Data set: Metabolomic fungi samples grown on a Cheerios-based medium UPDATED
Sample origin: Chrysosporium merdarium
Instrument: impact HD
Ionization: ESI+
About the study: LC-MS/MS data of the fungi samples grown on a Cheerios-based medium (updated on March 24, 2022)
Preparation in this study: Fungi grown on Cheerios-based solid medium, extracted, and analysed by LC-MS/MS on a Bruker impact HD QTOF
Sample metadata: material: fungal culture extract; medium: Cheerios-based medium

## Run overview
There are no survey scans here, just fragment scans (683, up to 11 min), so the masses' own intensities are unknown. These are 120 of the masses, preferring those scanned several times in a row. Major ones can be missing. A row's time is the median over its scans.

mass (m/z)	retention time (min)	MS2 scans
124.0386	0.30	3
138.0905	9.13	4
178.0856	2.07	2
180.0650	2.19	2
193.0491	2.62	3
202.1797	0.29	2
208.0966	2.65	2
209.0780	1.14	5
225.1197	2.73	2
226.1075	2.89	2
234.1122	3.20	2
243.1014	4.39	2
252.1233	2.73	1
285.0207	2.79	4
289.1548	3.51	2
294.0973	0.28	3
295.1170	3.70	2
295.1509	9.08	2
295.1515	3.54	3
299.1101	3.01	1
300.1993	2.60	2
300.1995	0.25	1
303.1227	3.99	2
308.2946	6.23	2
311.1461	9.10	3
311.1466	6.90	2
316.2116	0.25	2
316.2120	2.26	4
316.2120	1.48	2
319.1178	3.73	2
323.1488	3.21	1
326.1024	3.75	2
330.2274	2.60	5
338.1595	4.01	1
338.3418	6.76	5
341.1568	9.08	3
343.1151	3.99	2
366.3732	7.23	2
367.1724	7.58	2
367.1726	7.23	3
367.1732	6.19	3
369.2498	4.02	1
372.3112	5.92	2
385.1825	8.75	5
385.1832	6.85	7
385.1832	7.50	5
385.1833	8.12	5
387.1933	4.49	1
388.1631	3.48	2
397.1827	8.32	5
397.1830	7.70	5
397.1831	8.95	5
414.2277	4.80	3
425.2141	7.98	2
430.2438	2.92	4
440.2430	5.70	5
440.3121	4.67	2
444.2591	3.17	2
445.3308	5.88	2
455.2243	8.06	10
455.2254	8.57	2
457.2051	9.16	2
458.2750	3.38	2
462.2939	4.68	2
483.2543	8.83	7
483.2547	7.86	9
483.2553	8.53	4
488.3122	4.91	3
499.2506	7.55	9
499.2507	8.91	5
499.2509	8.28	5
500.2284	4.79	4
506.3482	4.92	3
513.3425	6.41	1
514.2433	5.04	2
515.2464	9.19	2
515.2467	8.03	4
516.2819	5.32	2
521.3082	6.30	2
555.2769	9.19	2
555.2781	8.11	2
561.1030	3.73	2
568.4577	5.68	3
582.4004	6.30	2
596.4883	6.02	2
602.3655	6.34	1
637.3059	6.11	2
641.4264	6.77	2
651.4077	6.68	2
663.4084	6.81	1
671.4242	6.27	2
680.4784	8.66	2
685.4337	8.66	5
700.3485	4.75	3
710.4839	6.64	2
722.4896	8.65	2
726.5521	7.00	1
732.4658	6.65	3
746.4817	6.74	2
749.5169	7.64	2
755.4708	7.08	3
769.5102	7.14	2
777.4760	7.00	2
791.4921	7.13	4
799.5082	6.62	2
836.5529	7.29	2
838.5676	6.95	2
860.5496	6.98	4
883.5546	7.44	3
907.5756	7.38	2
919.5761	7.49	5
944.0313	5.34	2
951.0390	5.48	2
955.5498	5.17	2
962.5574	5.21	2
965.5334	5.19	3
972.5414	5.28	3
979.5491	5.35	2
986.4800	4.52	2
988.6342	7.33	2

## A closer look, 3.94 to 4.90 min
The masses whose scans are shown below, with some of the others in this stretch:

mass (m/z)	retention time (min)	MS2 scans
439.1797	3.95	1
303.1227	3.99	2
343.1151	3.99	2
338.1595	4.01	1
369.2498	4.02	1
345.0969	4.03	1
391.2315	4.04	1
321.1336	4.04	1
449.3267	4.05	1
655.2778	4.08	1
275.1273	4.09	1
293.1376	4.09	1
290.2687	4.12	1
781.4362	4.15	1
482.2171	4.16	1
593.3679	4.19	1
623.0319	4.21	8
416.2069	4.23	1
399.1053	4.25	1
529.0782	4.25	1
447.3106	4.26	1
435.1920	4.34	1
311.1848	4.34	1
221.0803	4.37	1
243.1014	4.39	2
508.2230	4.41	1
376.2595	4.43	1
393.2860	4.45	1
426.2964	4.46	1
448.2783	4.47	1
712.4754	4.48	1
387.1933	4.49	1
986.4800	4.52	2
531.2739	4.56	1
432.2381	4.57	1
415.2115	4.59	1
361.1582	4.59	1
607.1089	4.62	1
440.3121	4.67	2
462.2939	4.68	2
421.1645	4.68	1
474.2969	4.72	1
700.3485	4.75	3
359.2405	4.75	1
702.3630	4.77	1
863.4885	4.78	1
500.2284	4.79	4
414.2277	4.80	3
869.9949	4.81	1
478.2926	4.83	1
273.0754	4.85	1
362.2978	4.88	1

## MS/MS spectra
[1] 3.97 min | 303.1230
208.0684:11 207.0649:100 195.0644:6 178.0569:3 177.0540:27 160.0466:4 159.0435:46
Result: [M+H-H2O]+ of C17H20O6, probably mycophenolic acid, COc1c(C)c2c(c(O)c1CC=C(C)CCC(=O)O)C(=O)OC2. Likely class: Isocoumarans.
Structure candidates for C17H20O6 [M+H-H2O]+, most likely first: mycophenolic acid, COc1c(C)c2c(c(O)c1CC=C(C)CCC(=O)O)C(=O)OC2 (88%) | COc1c(C)c2c(c(O)c1CC=C(C)CCC(=O)O)CC(=O)O2 (3%) | other (9%)
Peak assignments: 207.0649 = C11H11O4+ (*Cc1c(O)c2c(c(C)c1OC)COC2=O) | 195.0644 = C10H11O4+ (*c1c(O)c2c(c(C)c1OC)COC2=O) | 177.0540 = C10H9O3+ (C7H10O2 lost) | 159.0435 = C10H7O2+ (C7H12O3 lost)

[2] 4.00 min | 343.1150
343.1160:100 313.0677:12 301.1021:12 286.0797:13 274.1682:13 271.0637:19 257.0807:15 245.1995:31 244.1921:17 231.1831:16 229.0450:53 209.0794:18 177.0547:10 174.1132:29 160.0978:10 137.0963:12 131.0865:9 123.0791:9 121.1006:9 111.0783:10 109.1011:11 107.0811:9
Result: Appears at about the same time as scan 1, and the two masses fit one molecule, C17H20O6, as [M+H-H2O]+ there and [M+Na]+ here. From this scan alone: Neutral losses: C2H2O to 301.1021. By mass alone: 121.1006 C9H13+, 109.1011 C8H13+, 107.0811 C3H11N2O2+. No confident formula. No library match.

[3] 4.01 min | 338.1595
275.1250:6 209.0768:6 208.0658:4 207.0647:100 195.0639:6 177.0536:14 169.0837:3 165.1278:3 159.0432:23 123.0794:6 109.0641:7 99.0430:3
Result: Elutes with scan 1, and the two masses fit one molecule, C17H20O6, as [M+H-H2O]+ there and [M+NH4]+ here. Tentatively mycophenolic acid, COc1c(C)c2c(c(O)c1CC=C(C)CCC(=O)O)C(=O)OC2 (C17H20O6, [M+NH4]+). Likely class: Isocoumarans.
Structure candidates for C17H20O6 [M+NH4]+, most likely first: mycophenolic acid, COc1c(C)c2c(c(O)c1CC=C(C)CCC(=O)O)C(=O)OC2 (53%) | COc1c(C)c2c(c(O)c1CCC1(C)CCC(=O)O1)C(=O)OC2 (11%) | COc1c(CC=C(C)CCC(=O)O)cc2c(c1C)C(O)OC2=O (8%) | COc1c(C)c2c(c3c1CCC(C)(CCC(=O)O)O3)C(=O)OC2 (8%) | COc1c(C)c2c(c(O)c1CC=C(C)CCC(=O)O)C(=O)CO2 (6%) | other (14%)
Peak assignments: 207.0647 = C11H11O4+ (C6H13NO2 lost) | 195.0639 = C10H11O4+ (C7H13NO2 lost) | 177.0536 = C10H9O3+ (C7H15NO3 lost) | 159.0432 = C10H7O2+ (C7H17NO4 lost) | 109.0641 = C7H9O+

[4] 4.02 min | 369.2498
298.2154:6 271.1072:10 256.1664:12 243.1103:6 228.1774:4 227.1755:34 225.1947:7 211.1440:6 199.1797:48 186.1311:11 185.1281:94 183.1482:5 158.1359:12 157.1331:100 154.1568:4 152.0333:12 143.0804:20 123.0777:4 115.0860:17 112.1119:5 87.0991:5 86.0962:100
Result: Composition C18H33N4O4+; not identified further. Likely class: Carboxylic acids and derivatives.
Peak assignments: 227.1755 = C12H23N2O2+ (C6H10N2O2 lost) | 225.1947 = C13H25N2O+ (C5H8N2O3 lost) | 211.1440 = C11H19N2O2+ (C7H14N2O2 lost) | 199.1797 = C11H23N2O+ (C7H10N2O3 lost) | 185.1281 = C9H17N2O2+ (C9H16N2O2 lost) | 183.1482 = C10H19N2O+ (C8H14N2O3 lost) | 157.1331 = C8H17N2O+ | 152.0333 = C7H6NO3+ | 143.0804 = C6H11N2O2+ | 115.0860 = C5H11N2O+ | 112.1119 = C7H14N+ | 86.0962 = C5H12N+

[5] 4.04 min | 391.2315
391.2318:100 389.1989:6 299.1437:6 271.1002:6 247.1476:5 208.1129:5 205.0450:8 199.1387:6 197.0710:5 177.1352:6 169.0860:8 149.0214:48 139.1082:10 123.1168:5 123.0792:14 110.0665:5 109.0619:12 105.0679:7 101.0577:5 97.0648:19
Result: Ion C18H32N4NaO4+, likely [M+Na]+ of C18H32N4O4; structure open. Likely class: Carboxylic acids and derivatives. Another ion of the same compound would help confirm this.
Peak assignments: 391.2318 = C18H32N4NaO4+ precursor | 205.0450 = C7H8N3NaO3+• | 197.0710 = C12H9N2O+ | 177.1352 = C9H18N2Na+ | 169.0860 = C9H13O3+ | 139.1082 = C7H16NaO+ | 123.1168 = C9H15+ | 109.0619 = C5H10NaO+ | 97.0648 = C6H9O+

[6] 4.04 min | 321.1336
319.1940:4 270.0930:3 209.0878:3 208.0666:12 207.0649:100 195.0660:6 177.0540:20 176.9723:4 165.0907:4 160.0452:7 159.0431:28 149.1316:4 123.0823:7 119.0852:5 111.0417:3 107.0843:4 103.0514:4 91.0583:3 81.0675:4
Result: Comes out with scan 1, and the two masses fit one molecule, C17H20O6, as [M+H-H2O]+ there and [M+H]+ here. [M+H]+ of C17H20O6, probably mycophenolic acid, COc1c(C)c2c(c(O)c1CC=C(C)CCC(=O)O)C(=O)OC2. Likely class: Isocoumarans.
Structure candidates for C17H20O6 [M+H]+, most likely first: mycophenolic acid, COc1c(C)c2c(c(O)c1CC=C(C)CCC(=O)O)C(=O)OC2 (80%) | other (20%)
Peak assignments: 207.0649 = C11H11O4+ (*Cc1c(O)c2c(c(C)c1OC)COC2=O) | 177.0540 = C10H9O3+ (C7H12O3 lost) | 159.0431 = C10H7O2+ (C7H14O4 lost) | 119.0852 = C9H11+

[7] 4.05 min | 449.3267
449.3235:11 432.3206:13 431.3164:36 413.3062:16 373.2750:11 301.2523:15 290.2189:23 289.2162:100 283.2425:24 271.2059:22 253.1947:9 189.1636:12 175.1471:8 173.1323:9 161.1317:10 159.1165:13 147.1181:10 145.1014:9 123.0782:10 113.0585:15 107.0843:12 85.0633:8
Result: Ion C27H45O5+, likely [M+H]+ of C27H44O5; structure open. A better scan would help confirm this.
Structure candidates for C27H44O5 [M+H]+, most likely first: Digitogenin, CC1CCC2(OC1)OC1C(O)C3C4CCC5CC(O)C(O)CC5(C)C4CCC3(C)C1C2C (12%) | Agigenin, CC1CCC2(OC1)OC1CC3C4CC(O)C5CC(O)C(O)CC5(C)C4CCC3(C)C1C2C (8%) | CC1CCC2(OC1)OC1CC3C4CCC5C(O)C(O)C(O)CC5(C)C4CCC3(C)C1C2C (3%) | other (77%)
Peak assignments: 449.3235 = C27H45O5+ precursor | 301.2523 = C21H33O+ (C6H12O4 lost) | 289.2162 = C19H29O2+ (C8H16O3 lost) | 189.1636 = C14H21+ | 175.1471 = C13H19+ | 173.1323 = C13H17+ | 161.1317 = C12H17+ | 159.1165 = C12H15+ | 145.1014 = C11H13+ | 113.0585 = C6H9O2+ | 107.0843 = C8H11+

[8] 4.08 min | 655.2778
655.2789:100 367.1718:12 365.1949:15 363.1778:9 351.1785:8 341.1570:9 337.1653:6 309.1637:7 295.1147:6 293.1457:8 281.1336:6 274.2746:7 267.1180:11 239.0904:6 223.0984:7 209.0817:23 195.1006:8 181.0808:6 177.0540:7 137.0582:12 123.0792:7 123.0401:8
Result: No confident formula. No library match.

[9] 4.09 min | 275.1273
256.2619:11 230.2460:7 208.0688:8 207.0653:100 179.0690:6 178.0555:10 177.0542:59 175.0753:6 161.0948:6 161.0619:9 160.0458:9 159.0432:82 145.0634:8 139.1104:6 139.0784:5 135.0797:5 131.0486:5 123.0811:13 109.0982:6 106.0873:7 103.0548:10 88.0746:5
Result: Composition C16H19O4+; not identified further.
Structure candidates, most likely first: C=CC(C)=CCc1c(O)c2c(c(C)c1OC)COC2=O as [M+H]+ (28%) | COc1c(C)c2c(c(O)c1CC=C(C)CCO)C(=O)OC2 as [M+H-H2O]+ (in silico) (10%) | COCC(C)=CCc1c(O)c2c(c(C)c1OC)COC2=O as [M+H-H2O]+ (7%) | other (55%)
Peak assignments: 179.0690 = C10H11O3+ (C6H8O lost) | 177.0542 = C10H9O3+ (C6H10O lost) | 175.0753 = C11H11O2+ (C5H8O2 lost) | 161.0948 = C11H13O+ (C5H6O3 lost) | 159.0432 = C10H7O2+ (C6H12O2 lost) | 145.0634 = C10H9O+ (C6H10O3 lost) | 139.1104 = C9H15O+ (C7H4O3 lost) | 135.0797 = C9H11O+ (C7H8O3 lost) | 131.0486 = C9H7O+ (C7H12O3 lost)

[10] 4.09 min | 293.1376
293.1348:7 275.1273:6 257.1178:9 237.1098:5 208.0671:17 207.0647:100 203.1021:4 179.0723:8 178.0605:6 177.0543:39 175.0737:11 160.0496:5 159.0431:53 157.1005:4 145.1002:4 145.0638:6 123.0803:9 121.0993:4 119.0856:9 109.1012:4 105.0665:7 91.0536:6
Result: Ion C16H21O5+, likely [M+H]+ of C16H20O5; structure open. Likely class: Isocoumarans.
Structure candidates for C16H20O5 [M+H]+, most likely first: COCC(C)=CCc1c(O)c2c(c(C)c1OC)COC2=O (13%) | COc1c(C)c2c(c(O)c1CCC(C)C(C)=O)C(=O)OC2 (8%) | COc1c(C)c2c(c(O)c1CC=C(C)CCO)C(=O)OC2 (in silico) (6%) | other (73%)
Peak assignments: 293.1348 = C16H21O5+ precursor | 275.1273 = C16H19O4+ (H2O lost) | 207.0647 = C11H11O4+ (C5H10O lost) | 177.0543 = C10H9O3+ (C6H12O2 lost) | 175.0737 = C11H11O2+ (C5H10O3 lost) | 159.0431 = C10H7O2+ (C6H14O3 lost) | 157.1005 = C12H13+ (C4H8O5 lost) | 145.1002 = C11H13+ (C5H8O5 lost) | 145.0638 = C10H9O+ (C6H12O4 lost) | 119.0856 = C9H11+ (C7H10O5 lost) | 109.1012 = C8H13+ (C8H8O5 lost) | 91.0536 = C7H7+

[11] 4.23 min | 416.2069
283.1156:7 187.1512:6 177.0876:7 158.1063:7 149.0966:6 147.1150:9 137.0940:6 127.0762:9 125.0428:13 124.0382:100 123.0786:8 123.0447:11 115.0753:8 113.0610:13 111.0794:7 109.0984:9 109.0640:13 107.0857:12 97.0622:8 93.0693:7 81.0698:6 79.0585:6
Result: Tentative composition C23H30NO6+.
Peak assignments: 283.1156 = C14H19O6+ (C9H11N lost) | 124.0382 = C6H6NO2+ | 115.0753 = C6H11O2+ | 111.0794 = C7H11O+ | 109.0640 = C7H9O+ | 107.0857 = C8H11+ | 93.0693 = C7H9+ | 81.0698 = C6H9+

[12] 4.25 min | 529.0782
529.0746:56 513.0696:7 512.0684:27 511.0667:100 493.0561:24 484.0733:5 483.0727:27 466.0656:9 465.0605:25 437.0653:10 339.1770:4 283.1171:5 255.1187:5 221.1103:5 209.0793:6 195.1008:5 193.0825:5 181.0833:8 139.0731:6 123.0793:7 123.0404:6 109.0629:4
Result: Neutral losses: H2O to 511.0667, 2 H2O to 493.0561, CH2O2 + H2O to 465.0605. No confident formula. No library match.

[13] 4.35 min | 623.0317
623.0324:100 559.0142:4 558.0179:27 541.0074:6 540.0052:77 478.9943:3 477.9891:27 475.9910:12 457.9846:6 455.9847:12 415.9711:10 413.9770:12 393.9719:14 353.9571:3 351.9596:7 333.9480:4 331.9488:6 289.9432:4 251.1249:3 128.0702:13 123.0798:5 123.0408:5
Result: By mass alone: 128.0702 C6H10NO2+. No confident formula. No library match.

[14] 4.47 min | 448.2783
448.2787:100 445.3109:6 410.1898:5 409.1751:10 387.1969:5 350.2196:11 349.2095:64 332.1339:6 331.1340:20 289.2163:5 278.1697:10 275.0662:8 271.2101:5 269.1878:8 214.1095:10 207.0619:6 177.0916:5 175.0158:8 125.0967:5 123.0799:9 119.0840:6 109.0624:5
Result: Ion C22H39N3NaO5+, likely [M+Na]+ of C22H39N3O5; structure open. Another ion of the same compound would help confirm this.
Peak assignments: 448.2787 = C22H39N3NaO5+ precursor | 289.2163 = C19H29O2+ (C3H10N3NaO3 lost) | 278.1697 = C11H24N3O5+ (C11H15Na lost) | 269.1878 = C19H25O+ | 214.1095 = C13H14N2O+• | 207.0619 = C9H12NaO4+ | 109.0624 = C5H10NaO+

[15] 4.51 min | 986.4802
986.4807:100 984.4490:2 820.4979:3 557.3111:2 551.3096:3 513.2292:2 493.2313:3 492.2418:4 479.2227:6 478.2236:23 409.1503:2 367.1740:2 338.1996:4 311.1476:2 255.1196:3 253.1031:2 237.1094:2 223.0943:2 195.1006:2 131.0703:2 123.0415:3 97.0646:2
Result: By mass alone: 131.0703 C6H11O3+, 97.0646 C6H9O+. No confident formula. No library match.

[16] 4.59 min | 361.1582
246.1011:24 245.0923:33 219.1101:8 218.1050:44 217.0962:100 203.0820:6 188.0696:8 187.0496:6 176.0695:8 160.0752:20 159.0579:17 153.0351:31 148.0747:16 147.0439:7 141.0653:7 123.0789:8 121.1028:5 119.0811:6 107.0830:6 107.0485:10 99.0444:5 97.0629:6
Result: [M+H]+ of C19H24N2O3S, probably Fusaperazine E, CSC1C(=O)N(C)C(=Cc2ccc(OCC=C(C)C)cc2)C(=O)N1C. Likely class: Carboxylic acids and derivatives.
Structure candidates for C19H24N2O3S [M+H]+, most likely first: Fusaperazine E, CSC1C(=O)N(C)C(=Cc2ccc(OCC=C(C)C)cc2)C(=O)N1C (80%) | other (20%)
Peak assignments: 218.1050 = C12H14N2O2+• | 217.0962 = C12H13N2O2+ (C7H12OS lost) | 188.0696 = C11H10NO2+ (C8H15NOS lost) | 187.0496 = C10H7N2O2+ (C9H18OS lost) | 176.0695 = C10H10NO2+ (C9H15NOS lost) | 160.0752 = C10H10NO+ | 159.0579 = C6H11N2OS+ | 148.0747 = C9H10NO+ | 147.0439 = C9H7O2+ coumaroyl acylium | 141.0653 = C6H9N2O2+ | 119.0811 = C4H11N2O2+ | 107.0485 = C7H7O+ | 99.0444 = C5H7O2+

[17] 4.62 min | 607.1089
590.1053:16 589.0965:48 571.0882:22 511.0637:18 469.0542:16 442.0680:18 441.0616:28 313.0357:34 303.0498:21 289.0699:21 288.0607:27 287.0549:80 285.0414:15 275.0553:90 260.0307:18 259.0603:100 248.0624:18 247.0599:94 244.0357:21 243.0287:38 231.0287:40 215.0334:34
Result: Composition C30H23O14+; not identified further. Likely class: Naphthopyrans.
Peak assignments: 590.1053 = C30H22O13+• | 589.0965 = C30H21O13+ (H2O lost) | 511.0637 = C28H15O10+ | 442.0680 = C25H14O8+• | 303.0498 = C15H11O7+ | 289.0699 = C15H13O6+ | 287.0549 = C15H11O6+ | 260.0307 = C13H8O6+• | 247.0599 = C13H11O5+ | 244.0357 = C13H8O5+• | 243.0287 = C13H7O5+ | 231.0287 = C12H7O5+ | 215.0334 = C12H7O4+

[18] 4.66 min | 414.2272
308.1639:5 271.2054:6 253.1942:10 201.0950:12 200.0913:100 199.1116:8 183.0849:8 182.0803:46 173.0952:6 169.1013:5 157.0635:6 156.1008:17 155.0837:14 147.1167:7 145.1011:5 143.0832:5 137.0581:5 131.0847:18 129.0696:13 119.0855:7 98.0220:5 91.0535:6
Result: Tentative composition C24H32NO5+. Another ion of the same compound would help confirm this.
Peak assignments: 308.1639 = C20H22NO2+ (C4H10O3 lost) | 271.2054 = C19H27O+ (C5H5NO4 lost) | 253.1942 = C19H25+ (C5H7NO5 lost) | 200.0913 = C9H14NO4+ | 199.1116 = C14H15O+ | 182.0803 = C9H12NO3+ | 173.0952 = C12H13O+ | 169.1013 = C13H13+ | 157.0635 = C11H9O+ | 156.1008 = C8H14NO2+ | 147.1167 = C11H15+ | 145.1011 = C11H13+ | 131.0847 = C10H11+ | 129.0696 = C10H9+ | 119.0855 = C9H11+ | 91.0535 = C7H7+

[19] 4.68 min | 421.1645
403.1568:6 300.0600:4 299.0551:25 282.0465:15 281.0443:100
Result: Tentative composition C25H25O6+.
Peak assignments: 299.0551 = C16H11O6+ (C9H14 lost) | 281.0443 = C16H9O5+ (C9H16O lost)

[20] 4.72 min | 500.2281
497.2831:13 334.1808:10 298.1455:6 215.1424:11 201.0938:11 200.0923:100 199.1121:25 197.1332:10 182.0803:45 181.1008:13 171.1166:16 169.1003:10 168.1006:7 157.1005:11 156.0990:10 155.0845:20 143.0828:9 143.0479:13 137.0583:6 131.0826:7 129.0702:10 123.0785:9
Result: By mass alone: 171.1166 C13H15+, 169.1003 C13H13+, 157.1005 C12H13+, 155.0845 C12H11+. No confident formula. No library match.

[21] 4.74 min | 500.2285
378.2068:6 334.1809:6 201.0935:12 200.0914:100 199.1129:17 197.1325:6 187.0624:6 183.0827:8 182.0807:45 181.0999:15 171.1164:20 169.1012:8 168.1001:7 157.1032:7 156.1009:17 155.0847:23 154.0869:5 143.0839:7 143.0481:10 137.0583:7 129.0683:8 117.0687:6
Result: By mass alone: 171.1164 C13H15+, 169.1012 C13H13+, 155.0847 C12H11+, 117.0687 C9H9+. No confident formula. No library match.

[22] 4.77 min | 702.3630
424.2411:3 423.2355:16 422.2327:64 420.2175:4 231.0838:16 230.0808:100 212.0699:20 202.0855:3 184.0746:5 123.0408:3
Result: No confident formula. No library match.

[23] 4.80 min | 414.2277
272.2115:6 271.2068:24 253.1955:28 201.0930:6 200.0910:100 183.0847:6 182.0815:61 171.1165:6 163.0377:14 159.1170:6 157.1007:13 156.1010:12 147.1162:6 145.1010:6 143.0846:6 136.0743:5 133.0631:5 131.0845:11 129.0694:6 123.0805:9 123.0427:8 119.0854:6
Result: By mass alone: 171.1165 C13H15+, 157.1007 C12H13+, 147.1162 C11H15+, 145.1010 C11H13+, 143.0846 C11H11+, 131.0845 C10H11+, 129.0694 C10H9+, 119.0854 C9H11+. No confident formula. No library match.

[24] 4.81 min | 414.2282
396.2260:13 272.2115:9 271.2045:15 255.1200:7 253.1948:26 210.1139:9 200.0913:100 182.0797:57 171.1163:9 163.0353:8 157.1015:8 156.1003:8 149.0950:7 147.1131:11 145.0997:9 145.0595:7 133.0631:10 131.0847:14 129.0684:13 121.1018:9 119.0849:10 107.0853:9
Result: By mass alone: 171.1163 C13H15+, 145.0595 C5H9N2O3+, 131.0847 C10H11+, 119.0849 C9H11+, 107.0853 C8H11+. No confident formula. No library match.

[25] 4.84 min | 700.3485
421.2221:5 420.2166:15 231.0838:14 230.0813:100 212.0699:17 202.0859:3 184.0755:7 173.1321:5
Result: By mass alone: 173.1321 C13H17+. Ranked ion formulas (unconfirmed): C32H55NNaO14+, score 0.19. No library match.

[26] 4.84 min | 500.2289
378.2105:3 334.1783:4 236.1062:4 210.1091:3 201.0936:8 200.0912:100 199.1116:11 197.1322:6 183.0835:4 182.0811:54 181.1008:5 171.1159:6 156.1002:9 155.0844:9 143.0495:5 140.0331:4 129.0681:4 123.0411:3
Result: By mass alone: 171.1159 C13H15+, 155.0844 C12H11+. No confident formula. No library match.

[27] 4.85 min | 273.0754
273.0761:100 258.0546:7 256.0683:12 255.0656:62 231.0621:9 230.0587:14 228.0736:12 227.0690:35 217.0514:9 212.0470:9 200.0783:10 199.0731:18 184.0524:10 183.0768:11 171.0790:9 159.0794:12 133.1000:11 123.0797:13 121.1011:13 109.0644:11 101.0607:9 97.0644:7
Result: Composition C15H13O5+; not identified further.

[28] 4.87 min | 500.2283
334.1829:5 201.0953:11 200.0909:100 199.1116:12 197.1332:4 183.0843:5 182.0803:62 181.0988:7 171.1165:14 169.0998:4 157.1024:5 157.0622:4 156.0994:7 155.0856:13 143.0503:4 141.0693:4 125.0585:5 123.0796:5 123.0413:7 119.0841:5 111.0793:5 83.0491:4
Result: By mass alone: 171.1165 C13H15+, 155.0856 C12H11+. No confident formula. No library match.

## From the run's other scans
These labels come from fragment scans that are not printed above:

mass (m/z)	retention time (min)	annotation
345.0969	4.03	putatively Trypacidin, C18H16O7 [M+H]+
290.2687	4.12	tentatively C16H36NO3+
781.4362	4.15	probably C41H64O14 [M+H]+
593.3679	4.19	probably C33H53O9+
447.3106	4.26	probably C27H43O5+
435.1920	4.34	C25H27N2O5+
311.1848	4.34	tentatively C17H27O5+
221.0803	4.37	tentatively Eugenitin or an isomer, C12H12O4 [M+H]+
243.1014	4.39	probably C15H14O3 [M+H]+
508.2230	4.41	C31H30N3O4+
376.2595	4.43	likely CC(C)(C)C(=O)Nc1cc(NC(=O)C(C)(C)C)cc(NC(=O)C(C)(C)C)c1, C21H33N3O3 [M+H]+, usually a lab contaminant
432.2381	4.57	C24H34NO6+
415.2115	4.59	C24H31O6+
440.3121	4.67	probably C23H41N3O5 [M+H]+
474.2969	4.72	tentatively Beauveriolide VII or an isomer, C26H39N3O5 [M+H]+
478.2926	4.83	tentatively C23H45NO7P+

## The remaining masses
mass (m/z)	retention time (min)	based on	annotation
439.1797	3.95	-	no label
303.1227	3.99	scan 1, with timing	probably [M+H-H2O]+ of the molecule that gives 321.1336 (likely mycophenolic acid)
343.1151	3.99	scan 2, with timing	probably [M+Na]+ of the molecule that gives 321.1336 (likely mycophenolic acid)
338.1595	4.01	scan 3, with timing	probably [M+NH4]+ of the molecule that gives 321.1336 (likely mycophenolic acid)
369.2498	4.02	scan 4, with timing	probably [M+H]+ of the molecule that gives 391.2315 (C18H32N4O4)
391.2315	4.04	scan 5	probably C18H32N4O4 [M+Na]+
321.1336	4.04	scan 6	likely mycophenolic acid, C17H20O6 [M+H]+
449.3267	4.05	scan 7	probably C27H44O5 [M+H]+
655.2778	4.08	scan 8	no label
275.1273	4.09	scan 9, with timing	probably [M+H-H2O]+ of the molecule that gives 293.1376 (C16H20O5)
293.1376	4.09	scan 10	probably C16H20O5 [M+H]+
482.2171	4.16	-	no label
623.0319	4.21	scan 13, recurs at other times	no label (perhaps background, or a peak's tail)
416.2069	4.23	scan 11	tentatively C23H30NO6+
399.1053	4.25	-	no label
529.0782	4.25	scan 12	no label
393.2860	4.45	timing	probably [M+NH4]+ of the molecule that gives 376.2595 (C21H33N3O3), usually a lab contaminant
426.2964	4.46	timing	probably [M+H]+ of the molecule that gives 448.2783 (C22H39N3O5)
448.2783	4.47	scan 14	probably C22H39N3O5 [M+Na]+
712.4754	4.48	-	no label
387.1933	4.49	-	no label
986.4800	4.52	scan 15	no label
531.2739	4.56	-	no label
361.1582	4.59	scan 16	likely Fusaperazine E, C19H24N2O3S [M+H]+
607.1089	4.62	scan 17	C30H23O14+
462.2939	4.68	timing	probably [M+Na]+ of the molecule that gives 440.3121 (C23H41N3O5)
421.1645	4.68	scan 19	tentatively C25H25O6+
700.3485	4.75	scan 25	no label
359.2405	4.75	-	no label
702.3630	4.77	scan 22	no label
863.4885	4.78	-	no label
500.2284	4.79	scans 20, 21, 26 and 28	no label
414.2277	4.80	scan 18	tentatively C24H32NO5+
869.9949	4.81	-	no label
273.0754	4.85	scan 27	probably C15H13O5+
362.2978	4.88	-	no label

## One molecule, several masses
- At 4.04 min, 2 masses probably come from one molecule, C18H32N4O4: 391.2315 [M+Na]+ and 369.2498 [M+H]+.
- At 4.04 min, 4 masses probably come from one molecule, likely mycophenolic acid (C17H20O6): 321.1336 [M+H]+, 343.1151 [M+Na]+, 338.1595 [M+NH4]+ and 303.1227 [M+H-H2O]+.
- At 4.09 min, 2 masses probably come from one molecule, C16H20O5: 293.1376 [M+H]+ and 275.1273 [M+H-H2O]+.
- At 4.43 min, 2 masses probably come from one molecule, likely CC(C)(C)C(=O)Nc1cc(NC(=O)C(C)(C)C)cc(NC(=O)C(C)(C)C)c1 (C21H33N3O3), usually a lab contaminant: 376.2595 [M+H]+ and 393.2860 [M+NH4]+.
- At 4.47 min, 2 masses probably come from one molecule, C22H39N3O5: 448.2783 [M+Na]+ and 426.2964 [M+H]+.
- At 4.67 min, 2 masses probably come from one molecule, C23H41N3O5: 440.3121 [M+H]+ and 462.2939 [M+Na]+.